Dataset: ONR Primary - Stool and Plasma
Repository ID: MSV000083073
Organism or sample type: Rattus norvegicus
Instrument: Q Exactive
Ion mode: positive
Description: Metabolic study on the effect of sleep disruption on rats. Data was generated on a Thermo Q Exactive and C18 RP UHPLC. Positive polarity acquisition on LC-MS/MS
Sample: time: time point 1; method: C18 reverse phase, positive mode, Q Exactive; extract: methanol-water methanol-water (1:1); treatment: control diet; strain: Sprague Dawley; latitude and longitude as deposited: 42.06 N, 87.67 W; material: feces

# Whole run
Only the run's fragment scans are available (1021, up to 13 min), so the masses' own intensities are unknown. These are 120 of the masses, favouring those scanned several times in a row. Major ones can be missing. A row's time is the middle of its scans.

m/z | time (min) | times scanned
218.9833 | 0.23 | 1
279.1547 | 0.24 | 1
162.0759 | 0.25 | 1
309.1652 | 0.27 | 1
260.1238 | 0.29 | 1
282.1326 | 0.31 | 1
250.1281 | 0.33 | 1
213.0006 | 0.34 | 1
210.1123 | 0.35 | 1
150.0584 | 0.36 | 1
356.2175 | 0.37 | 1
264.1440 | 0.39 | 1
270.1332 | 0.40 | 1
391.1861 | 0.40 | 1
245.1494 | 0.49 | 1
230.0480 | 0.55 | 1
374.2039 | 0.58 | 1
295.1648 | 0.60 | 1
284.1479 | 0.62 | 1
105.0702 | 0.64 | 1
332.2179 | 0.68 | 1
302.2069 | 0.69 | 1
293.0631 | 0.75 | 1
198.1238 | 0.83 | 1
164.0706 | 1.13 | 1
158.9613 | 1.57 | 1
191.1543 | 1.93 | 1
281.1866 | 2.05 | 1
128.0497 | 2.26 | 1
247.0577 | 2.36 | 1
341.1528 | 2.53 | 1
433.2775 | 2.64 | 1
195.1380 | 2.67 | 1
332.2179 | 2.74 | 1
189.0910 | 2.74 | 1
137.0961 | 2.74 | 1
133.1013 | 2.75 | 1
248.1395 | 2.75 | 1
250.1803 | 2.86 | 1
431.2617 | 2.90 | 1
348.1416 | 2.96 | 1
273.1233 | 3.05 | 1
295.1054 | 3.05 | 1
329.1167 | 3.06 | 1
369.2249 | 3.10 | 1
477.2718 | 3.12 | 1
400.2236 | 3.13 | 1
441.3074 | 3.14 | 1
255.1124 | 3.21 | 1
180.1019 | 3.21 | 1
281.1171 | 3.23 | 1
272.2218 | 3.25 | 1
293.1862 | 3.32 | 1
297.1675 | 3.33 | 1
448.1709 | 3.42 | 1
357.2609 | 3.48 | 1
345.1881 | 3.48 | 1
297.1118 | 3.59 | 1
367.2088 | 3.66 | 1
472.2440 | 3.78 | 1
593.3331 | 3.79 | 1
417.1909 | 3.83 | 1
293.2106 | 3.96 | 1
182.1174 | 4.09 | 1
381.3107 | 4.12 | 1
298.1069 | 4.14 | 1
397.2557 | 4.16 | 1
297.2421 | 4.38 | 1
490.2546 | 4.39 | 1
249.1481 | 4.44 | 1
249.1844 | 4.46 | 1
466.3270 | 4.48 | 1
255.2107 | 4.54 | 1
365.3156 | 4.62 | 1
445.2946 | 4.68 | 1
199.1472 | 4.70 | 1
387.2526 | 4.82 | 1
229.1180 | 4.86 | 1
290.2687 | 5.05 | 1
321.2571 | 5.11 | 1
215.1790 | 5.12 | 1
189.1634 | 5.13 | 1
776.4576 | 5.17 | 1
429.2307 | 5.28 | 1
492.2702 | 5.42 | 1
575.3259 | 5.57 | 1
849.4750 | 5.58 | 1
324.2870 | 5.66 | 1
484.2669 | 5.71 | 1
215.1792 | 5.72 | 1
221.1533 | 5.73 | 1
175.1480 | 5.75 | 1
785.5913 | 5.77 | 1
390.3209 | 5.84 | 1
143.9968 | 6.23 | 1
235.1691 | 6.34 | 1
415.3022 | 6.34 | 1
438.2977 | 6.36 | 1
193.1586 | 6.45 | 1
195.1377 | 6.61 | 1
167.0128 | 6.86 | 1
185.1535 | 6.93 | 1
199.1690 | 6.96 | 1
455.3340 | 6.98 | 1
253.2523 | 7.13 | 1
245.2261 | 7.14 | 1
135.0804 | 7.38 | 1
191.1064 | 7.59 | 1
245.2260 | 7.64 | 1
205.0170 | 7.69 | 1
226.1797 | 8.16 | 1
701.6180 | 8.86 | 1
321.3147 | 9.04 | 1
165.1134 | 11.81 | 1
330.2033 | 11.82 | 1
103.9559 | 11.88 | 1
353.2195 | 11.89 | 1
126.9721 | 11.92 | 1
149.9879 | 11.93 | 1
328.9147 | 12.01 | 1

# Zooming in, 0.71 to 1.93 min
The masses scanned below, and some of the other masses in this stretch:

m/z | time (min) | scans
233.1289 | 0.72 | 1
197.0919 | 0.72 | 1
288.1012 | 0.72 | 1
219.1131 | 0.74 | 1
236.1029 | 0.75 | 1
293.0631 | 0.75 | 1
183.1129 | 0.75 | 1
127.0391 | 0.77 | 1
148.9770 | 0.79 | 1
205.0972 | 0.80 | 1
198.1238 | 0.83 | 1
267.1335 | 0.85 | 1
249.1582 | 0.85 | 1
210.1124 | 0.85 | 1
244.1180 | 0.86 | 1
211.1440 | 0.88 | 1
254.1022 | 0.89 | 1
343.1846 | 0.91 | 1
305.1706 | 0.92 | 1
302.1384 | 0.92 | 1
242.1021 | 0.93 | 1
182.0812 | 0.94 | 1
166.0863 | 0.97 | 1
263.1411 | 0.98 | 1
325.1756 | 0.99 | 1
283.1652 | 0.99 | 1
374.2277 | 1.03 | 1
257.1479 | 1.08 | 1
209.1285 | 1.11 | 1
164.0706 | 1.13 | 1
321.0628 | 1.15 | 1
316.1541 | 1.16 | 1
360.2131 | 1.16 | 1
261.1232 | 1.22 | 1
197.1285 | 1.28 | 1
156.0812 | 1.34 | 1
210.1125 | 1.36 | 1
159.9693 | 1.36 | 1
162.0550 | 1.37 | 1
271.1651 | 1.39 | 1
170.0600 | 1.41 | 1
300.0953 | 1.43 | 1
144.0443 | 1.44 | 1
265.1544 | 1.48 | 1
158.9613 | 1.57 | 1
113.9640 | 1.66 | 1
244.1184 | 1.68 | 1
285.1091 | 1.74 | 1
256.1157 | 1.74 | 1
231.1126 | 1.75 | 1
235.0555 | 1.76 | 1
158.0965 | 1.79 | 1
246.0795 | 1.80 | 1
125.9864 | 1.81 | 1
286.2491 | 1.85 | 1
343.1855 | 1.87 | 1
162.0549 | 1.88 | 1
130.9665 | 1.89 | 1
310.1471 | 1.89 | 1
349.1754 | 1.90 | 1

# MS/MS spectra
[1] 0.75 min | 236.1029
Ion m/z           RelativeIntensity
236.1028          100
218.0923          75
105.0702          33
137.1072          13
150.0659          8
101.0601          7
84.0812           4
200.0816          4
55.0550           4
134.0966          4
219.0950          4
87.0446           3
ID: C11H14N3O3+; most likely C11H13N3O3 as [M+H]+. No structure assigned. Estimated probability 0.83.
Fragment ions:
- 236.1028 = precursor
- 218.0923 = C11H12N3O2+
- 200.0816 = C11H10N3O+
- 150.0659 = C7H8N3O+
- 137.1072 = C8H13N2+
- 134.0966 = C9H12N+
- 105.0702 = C8H9+
- 101.0601 = C5H9O2+
- 87.0446 = C4H7O2+
- 84.0812 = C5H10N+
- 55.0550 = C4H7+
Possible structures for C11H13N3O3 [M+H]+ (probability):
- 4-[(2-oxo-1,3-dihydrobenzimidazol-5-yl)amino]butanoic acid, O=C(O)CCCNc1ccc2[nH]c(=O)[nH]c2c1, p=0.37
- other, p=0.63

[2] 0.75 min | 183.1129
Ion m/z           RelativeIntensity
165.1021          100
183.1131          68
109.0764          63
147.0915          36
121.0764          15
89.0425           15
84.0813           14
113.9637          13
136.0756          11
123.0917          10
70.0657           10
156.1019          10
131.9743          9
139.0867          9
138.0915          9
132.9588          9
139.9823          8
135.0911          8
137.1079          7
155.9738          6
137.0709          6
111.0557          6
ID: Composition C9H15N2O2+; not identified further. Estimated probability 0.97.
Fragment ions:
- 183.1131 = precursor
- 165.1021 = C9H13N2O+
- 156.1019 = C8H14NO2+
- 147.0915 = C9H11N2+
- 139.0867 = C7H11N2O+
- 138.0915 = C8H12NO+
- 137.1079 = C8H13N2+
- 137.0709 = C7H9N2O+
- 136.0756 = C8H10NO+
- 135.0911 = C8H11N2+
- 123.0917 = C7H11N2+
- 121.0764 = C7H9N2+
- 111.0557 = C5H7N2O+
- 109.0764 = C6H9N2+
- 84.0813 = C5H10N+
- 70.0657 = C4H8N+

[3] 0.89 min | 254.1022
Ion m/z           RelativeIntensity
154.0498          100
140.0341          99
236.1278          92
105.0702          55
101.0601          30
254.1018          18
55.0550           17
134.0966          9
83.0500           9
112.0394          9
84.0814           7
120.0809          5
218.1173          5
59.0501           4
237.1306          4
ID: C12H16NO5+; most likely C12H15NO5 as [M+H]+. No structure assigned. Estimated probability 0.80.
Fragment ions:
- 254.1018 = precursor
- 154.0498 = C7H8NO3+
- 140.0341 = C6H6NO3+
- 134.0966 = C9H12N+
- 120.0809 = C8H10N+
- 112.0394 = C5H6NO2+
- 105.0702 = C8H9+
- 101.0601 = C5H9O2+
- 84.0814 = C5H10N+
- 83.0500 = C5H7O+
- 59.0501 = C3H7O+
- 55.0550 = C4H7+

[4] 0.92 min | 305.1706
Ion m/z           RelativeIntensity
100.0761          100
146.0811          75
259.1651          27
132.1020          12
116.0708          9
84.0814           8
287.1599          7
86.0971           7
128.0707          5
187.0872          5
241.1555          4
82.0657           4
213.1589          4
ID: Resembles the [M+H]+ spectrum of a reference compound (CC(NC(C(=O)O)C(C)O)C(=O)O, m/z 192.0866); the precursor differs by +C6H11NO. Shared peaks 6, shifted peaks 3. So [M+H]+ of C13H24N2O6. The scaffold is a hypothesis.
Fragment ions:
- 287.1599 = C13H23N2O5+
- 259.1651 = C12H23N2O4+
- 241.1555 = C12H21N2O3+
- 146.0811 = C6H12NO3+
- 128.0707 = C6H10NO2+
- 100.0761 = C5H10NO+
- 84.0814 = C5H10N+
- 82.0657 = C5H8N+

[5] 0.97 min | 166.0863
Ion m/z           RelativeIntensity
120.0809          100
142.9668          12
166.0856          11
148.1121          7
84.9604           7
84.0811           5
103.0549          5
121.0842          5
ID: C9H12NO2+; most likely C9H11NO2 as [M+H]+. No structure assigned. Estimated probability 0.96. Likely class: Carboxylic acids and derivatives.
Fragment ions:
- 166.0856 = precursor
- 120.0809 = C8H10N+
- 103.0549 = C8H7+
- 84.0811 = C5H10N+
Possible structures for C9H11NO2 [M+H]+ (probability):
- Phenylalanine, NC(Cc1ccccc1)C(=O)O, p=0.45
- other, p=0.55

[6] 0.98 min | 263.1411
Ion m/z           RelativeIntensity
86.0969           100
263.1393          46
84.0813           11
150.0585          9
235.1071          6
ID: [M+H]+ of H-Ile-Met-OH (C11H22N2O3S); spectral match. O=C(O)C(CCSC)NC(=O)C(N)C(C)CC The isomer Leu-met (CSCCC(NC(=O)C(N)CC(C)C)C(=O)O) fits about as well. Class: Organic acids and derivatives / Carboxylic acids and derivatives.
Fragment ions:
- 150.0585 = C5H12NO2S+
- 86.0969 = C5H12N+
- 84.0813 = C5H10N+

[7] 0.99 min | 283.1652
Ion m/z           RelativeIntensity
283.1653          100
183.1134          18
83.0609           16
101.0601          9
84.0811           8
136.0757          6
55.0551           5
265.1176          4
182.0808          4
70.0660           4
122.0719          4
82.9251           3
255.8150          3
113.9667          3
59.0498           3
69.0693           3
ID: Composition C14H23N2O4+; not identified further. This ion alone may not settle the call. Estimated probability 0.92.
Fragment ions:
- 283.1653 = precursor
- 183.1134 = C9H15N2O2+
- 182.0808 = C9H12NO3+
- 136.0757 = C8H10NO+
- 122.0719 = C8H10O+•
- 101.0601 = C5H9O2+
- 84.0811 = C5H10N+
- 83.0609 = C4H7N2+
- 70.0660 = C4H8N+
- 69.0693 = C5H9+
- 59.0498 = C3H7O+
- 55.0551 = C4H7+

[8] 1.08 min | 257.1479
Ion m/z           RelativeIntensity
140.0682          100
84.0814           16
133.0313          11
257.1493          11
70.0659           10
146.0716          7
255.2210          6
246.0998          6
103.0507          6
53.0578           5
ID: Tentative composition C10H22N2NaO4+. This scan alone may not settle the call. Estimated probability 0.60.
Fragment ions:
- 257.1493 = precursor
- 140.0682 = C5H11NNaO2+
- 103.0507 = C3H7N2O2+
- 84.0814 = C5H10N+
- 70.0659 = C4H8N+

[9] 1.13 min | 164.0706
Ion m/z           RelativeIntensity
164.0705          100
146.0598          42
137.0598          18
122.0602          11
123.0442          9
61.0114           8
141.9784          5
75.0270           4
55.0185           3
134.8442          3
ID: Composition C9H10NO2+; not identified further. Estimated probability 1.00.
Fragment ions:
- 164.0705 = precursor
- 146.0598 = C9H8NO+
- 137.0598 = C8H9O2+
- 123.0442 = C7H7O2+
- 122.0602 = C7H8NO+
- 55.0185 = C3H3O+

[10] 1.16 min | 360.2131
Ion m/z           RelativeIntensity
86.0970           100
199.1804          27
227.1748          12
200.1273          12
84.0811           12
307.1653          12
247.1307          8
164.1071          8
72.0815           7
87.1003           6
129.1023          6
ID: C16H30N3O6+; most likely C16H29N3O6 as [M+H]+. No structure assigned. Estimated probability 0.97.
Fragment ions:
- 307.1653 = C16H23N2O4+
- 199.1804 = C11H23N2O+
- 164.1071 = C10H14NO+
- 129.1023 = C6H13N2O+
- 86.0970 = C5H12N+
- 84.0811 = C5H10N+
- 72.0815 = C4H10N+
Possible structures for C16H29N3O6 [M+H]+ (probability):
- Ile-Ile-Asp, CCC(C)C(N)C(=O)NC(C(=O)NC(CC(=O)O)C(=O)O)C(C)CC, p=0.11
- Ile-Leu-Asp, CCC(C)C(N)C(=O)NC(CC(C)C)C(=O)NC(CC(=O)O)C(=O)O, p=0.09
- Leu-Ile-Asp, CCC(C)C(NC(=O)C(N)CC(C)C)C(=O)NC(CC(=O)O)C(=O)O, p=0.08
- Leu-Leu-Asp, CC(C)CC(N)C(=O)NC(CC(C)C)C(=O)NC(CC(=O)O)C(=O)O, p=0.06
- other, p=0.66

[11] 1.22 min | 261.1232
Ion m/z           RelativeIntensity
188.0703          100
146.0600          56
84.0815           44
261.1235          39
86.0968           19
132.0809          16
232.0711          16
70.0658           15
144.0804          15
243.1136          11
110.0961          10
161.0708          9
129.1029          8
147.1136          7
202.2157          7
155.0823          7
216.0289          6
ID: Composition C14H17N2O3+; not identified further. Estimated probability 1.00.
Fragment ions:
- 261.1235 = precursor
- 243.1136 = C14H15N2O2+
- 188.0703 = C11H10NO2+
- 161.0708 = C9H9N2O+
- 155.0823 = C7H11N2O2+
- 146.0600 = C9H8NO+
- 144.0804 = C10H10N+
- 132.0809 = C9H10N+
- 129.1029 = C6H13N2O+
- 110.0961 = C7H12N+
- 86.0968 = C5H12N+
- 84.0815 = C5H10N+
- 70.0658 = C4H8N+

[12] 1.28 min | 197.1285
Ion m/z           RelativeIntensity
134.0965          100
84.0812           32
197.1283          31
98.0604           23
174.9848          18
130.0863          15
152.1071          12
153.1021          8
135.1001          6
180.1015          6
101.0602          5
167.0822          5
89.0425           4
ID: Composition C10H17N2O2+; not identified further. Estimated probability 1.00. Likely class: Carboxylic acids and derivatives.
Fragment ions:
- 197.1283 = precursor
- 180.1015 = C10H14NO2+
- 167.0822 = C8H11N2O2+
- 153.1021 = C8H13N2O+
- 152.1071 = C9H14NO+
- 134.0965 = C9H12N+
- 130.0863 = C6H12NO2+
- 101.0602 = C5H9O2+
- 98.0604 = C5H8NO+
- 84.0812 = C5H10N+

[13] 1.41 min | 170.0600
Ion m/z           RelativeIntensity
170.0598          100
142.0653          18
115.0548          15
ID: Composition C11H8NO+; not identified further. Estimated probability 1.00.
Fragment ions:
- 170.0598 = precursor
- 142.0653 = C10H8N+
- 115.0548 = C9H7+
Possible structures (probability):
- 3-amino-2-naphthoic acid, Nc1cc2ccccc2cc1C(=O)O as [M+H-H2O]+, p=0.13
- Indoleacrylic acid, O=C(O)C=Cc1c[nH]c2ccccc12 as [M+H-H2O]+, p=0.04
- pyrrolo[1,2-a]indol-4-one, O=C1c2ccccc2-n2cccc21 as [M+H]+, p=0.04
- 2H-indeno[1,2-c]pyrrol-4-one, O=C1c2ccccc2-c2c[nH]cc21 as [M+H]+, p=0.03
- 1H-indeno[1,2-b]pyrrol-4-one, O=C1c2ccccc2-c2[nH]ccc21 as [M+H]+, p=0.03
- other, p=0.73

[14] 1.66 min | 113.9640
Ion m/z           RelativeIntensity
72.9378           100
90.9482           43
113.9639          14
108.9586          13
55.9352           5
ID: Reads as iron adduct ion (FeC2H4NO+). Estimated probability 0.97.

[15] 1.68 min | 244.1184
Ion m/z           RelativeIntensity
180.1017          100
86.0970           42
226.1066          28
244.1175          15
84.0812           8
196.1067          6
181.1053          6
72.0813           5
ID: C11H18NO5+; most likely C11H17NO5 as [M+H]+. No structure assigned. Estimated probability 0.78.
Fragment ions:
- 244.1175 = precursor
- 180.1017 = C10H14NO2+
- 86.0970 = C5H12N+
- 84.0812 = C5H10N+
- 72.0813 = C4H10N+

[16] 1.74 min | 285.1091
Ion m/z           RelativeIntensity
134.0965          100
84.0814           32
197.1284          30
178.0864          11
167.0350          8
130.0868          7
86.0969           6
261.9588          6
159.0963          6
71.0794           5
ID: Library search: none. Formula: undetermined. Low-mass fragments fit 130.0868 C6H12NO2+, 86.0969 C5H12N+, 84.0814 C5H10N+. Commonly read as 84.0814 (lysine or pipecolate immonium), though other structures fit.

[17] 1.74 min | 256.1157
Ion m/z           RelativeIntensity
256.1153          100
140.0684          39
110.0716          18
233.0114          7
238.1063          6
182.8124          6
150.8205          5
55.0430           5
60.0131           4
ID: Tentative composition C10H19NNaO5+. This scan alone may not settle the call. Estimated probability 0.79.
Fragment ions:
- 256.1153 = precursor
- 238.1063 = C10H17NNaO4+
- 140.0684 = C5H11NNaO2+

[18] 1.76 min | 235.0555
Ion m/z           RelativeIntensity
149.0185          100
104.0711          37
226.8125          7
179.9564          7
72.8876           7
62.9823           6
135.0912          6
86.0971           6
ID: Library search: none. Formula: undetermined. Low-mass fragments fit 104.0711 C4H10NO2+.

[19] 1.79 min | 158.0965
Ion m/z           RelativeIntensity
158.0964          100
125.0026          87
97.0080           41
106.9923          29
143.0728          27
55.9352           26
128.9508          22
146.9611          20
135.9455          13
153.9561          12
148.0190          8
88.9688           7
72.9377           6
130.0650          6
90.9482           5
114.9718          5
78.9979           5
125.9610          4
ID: Composition C11H12N+; not identified further. May be an in-source fragment. Much of the strong signal is not assigned to this ion.

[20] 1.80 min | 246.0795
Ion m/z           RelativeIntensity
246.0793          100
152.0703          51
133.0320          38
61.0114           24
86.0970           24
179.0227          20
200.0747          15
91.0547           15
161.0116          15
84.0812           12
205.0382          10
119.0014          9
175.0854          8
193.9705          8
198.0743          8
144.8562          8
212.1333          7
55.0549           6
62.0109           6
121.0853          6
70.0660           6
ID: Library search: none. Formula: undetermined. Losses from the precursor: CH2O2 to 200.0747. Low-mass fragments fit 91.0547 C7H7+, 86.0970 C5H12N+, 84.0812 C5H10N+. Commonly read as 91.0547 (benzyl or tropylium), 86.0970 (leucine or isoleucine immonium), 84.0812 (lysine or pipecolate immonium), though other structures fit.

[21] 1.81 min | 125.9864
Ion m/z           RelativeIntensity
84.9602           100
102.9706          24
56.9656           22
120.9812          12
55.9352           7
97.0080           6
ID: Reads as calcium adduct ion (CaC3H4NO2+). Estimated probability 0.65.

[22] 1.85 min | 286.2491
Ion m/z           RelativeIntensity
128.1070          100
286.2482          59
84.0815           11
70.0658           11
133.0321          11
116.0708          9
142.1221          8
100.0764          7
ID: C15H32N3O2+; most likely C15H31N3O2 as [M+H]+. No structure assigned. Estimated probability 0.85.
Fragment ions:
- 286.2482 = precursor
- 142.1221 = C8H16NO+
- 128.1070 = C7H14NO+
- 116.0708 = C5H10NO2+
- 100.0764 = C5H10NO+
- 84.0815 = C5H10N+
- 70.0658 = C4H8N+
Possible structures for C15H31N3O2 [M+H]+ (probability):
- CCCC(=O)NCCCCNCCCNC(=O)CCC (in silico), p=0.09
- CC(C)C(=O)NCCCCNCCCNC(=O)C(C)C (in silico), p=0.06
- other, p=0.85

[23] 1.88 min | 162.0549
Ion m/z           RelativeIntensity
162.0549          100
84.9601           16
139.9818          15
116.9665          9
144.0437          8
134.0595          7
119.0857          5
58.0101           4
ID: Composition C9H8NO2+; not identified further. This scan alone may not settle the call.

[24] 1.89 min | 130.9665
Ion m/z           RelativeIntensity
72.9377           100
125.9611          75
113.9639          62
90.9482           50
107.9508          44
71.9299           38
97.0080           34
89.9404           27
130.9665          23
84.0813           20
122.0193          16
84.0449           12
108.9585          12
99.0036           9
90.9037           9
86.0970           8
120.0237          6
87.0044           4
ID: Likely inorganic or metal-containing ion. Estimated probability 0.80.

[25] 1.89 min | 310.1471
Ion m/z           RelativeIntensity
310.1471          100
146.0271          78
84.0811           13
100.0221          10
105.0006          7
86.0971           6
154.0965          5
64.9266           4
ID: Formula only (level 4): C16H23NO3S, [M+H]+.
Fragment ions:
- 310.1471 = precursor
- 146.0271 = C5H8NO2S+
- 105.0006 = C3H5O2S+
- 100.0221 = C4H6NS+
- 86.0971 = C5H12N+
- 84.0811 = C5H10N+

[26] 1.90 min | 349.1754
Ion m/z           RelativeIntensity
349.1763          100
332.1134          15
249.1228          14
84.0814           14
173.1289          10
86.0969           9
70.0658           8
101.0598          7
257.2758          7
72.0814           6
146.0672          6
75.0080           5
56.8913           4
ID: Tentative composition C18H25N2O5+. This scan alone may not settle the call. Estimated probability 0.74.
Fragment ions:
- 349.1763 = precursor
- 249.1228 = C13H17N2O3+
- 173.1289 = C8H17N2O2+
- 101.0598 = C5H9O2+
- 86.0969 = C5H12N+
- 84.0814 = C5H10N+
- 75.0080 = C2H3O3+
- 72.0814 = C4H10N+
- 70.0658 = C4H8N+

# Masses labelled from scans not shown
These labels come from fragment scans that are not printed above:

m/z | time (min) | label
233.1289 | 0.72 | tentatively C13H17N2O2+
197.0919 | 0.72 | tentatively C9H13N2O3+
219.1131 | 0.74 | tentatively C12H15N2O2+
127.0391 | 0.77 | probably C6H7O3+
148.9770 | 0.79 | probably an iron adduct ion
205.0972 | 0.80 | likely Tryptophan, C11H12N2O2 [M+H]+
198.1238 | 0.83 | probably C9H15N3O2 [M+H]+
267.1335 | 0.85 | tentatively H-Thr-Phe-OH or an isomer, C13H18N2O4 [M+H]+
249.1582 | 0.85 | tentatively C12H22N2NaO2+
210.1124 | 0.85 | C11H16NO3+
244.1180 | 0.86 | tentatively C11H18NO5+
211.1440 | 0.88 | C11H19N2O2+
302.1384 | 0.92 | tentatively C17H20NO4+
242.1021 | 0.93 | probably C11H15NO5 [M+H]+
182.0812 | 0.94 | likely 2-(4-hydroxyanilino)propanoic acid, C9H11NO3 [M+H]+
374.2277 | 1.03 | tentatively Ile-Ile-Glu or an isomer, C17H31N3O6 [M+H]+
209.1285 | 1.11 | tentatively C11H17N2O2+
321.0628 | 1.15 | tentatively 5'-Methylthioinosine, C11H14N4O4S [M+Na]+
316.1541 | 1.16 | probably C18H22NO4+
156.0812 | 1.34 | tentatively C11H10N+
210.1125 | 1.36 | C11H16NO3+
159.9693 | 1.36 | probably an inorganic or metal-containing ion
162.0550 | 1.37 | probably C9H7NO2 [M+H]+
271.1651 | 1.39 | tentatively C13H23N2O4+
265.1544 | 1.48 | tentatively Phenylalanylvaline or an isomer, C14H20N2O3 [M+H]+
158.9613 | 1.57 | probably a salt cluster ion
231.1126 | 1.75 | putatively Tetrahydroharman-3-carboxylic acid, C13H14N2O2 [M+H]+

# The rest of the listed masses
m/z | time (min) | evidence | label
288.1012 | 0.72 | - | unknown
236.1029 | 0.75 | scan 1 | probably C11H13N3O3 [M+H]+
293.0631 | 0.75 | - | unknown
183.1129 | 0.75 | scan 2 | C9H15N2O2+
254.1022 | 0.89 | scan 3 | probably C12H15NO5 [M+H]+
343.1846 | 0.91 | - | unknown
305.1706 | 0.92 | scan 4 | probably C13H24N2O6 [M+H]+
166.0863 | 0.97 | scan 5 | probably C9H11NO2 [M+H]+
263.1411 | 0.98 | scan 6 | putatively H-Ile-Met-OH or an isomer, C11H22N2O3S [M+H]+
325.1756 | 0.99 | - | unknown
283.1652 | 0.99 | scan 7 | probably C14H23N2O4+
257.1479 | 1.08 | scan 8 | tentatively C10H22N2NaO4+
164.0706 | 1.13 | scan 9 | C9H10NO2+
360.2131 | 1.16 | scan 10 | probably C16H29N3O6 [M+H]+
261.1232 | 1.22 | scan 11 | C14H17N2O3+
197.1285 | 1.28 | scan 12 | C10H17N2O2+
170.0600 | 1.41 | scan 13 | C11H8NO+
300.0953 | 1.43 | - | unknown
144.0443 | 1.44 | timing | probably [M+H-H2O]+ of the molecule that gives 162.0550 (C9H7NO2)
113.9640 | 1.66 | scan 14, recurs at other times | probably an iron adduct ion (perhaps background, or a peak's tail)
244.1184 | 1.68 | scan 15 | probably C11H17NO5 [M+H]+
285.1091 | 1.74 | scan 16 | unknown
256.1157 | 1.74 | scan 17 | tentatively C10H19NNaO5+
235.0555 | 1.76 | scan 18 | unknown
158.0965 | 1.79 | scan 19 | probably C11H12N+ (the spectrum may be mixed)
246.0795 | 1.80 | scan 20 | unknown
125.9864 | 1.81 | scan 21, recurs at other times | probably a calcium adduct ion (perhaps background, or a peak's tail)
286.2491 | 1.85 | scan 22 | probably C15H31N3O2 [M+H]+
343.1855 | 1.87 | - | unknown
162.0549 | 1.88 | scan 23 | probably C9H8NO2+
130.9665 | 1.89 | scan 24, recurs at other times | probably an inorganic or metal-containing ion (perhaps background, or a peak's tail)
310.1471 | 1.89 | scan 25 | probably C16H23NO3S [M+H]+
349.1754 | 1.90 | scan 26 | tentatively C18H25N2O5+

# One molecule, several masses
- At 1.37 min, 2 masses probably come from one molecule, C9H7NO2: 162.0550 [M+H]+ and 144.0443 [M+H-H2O]+.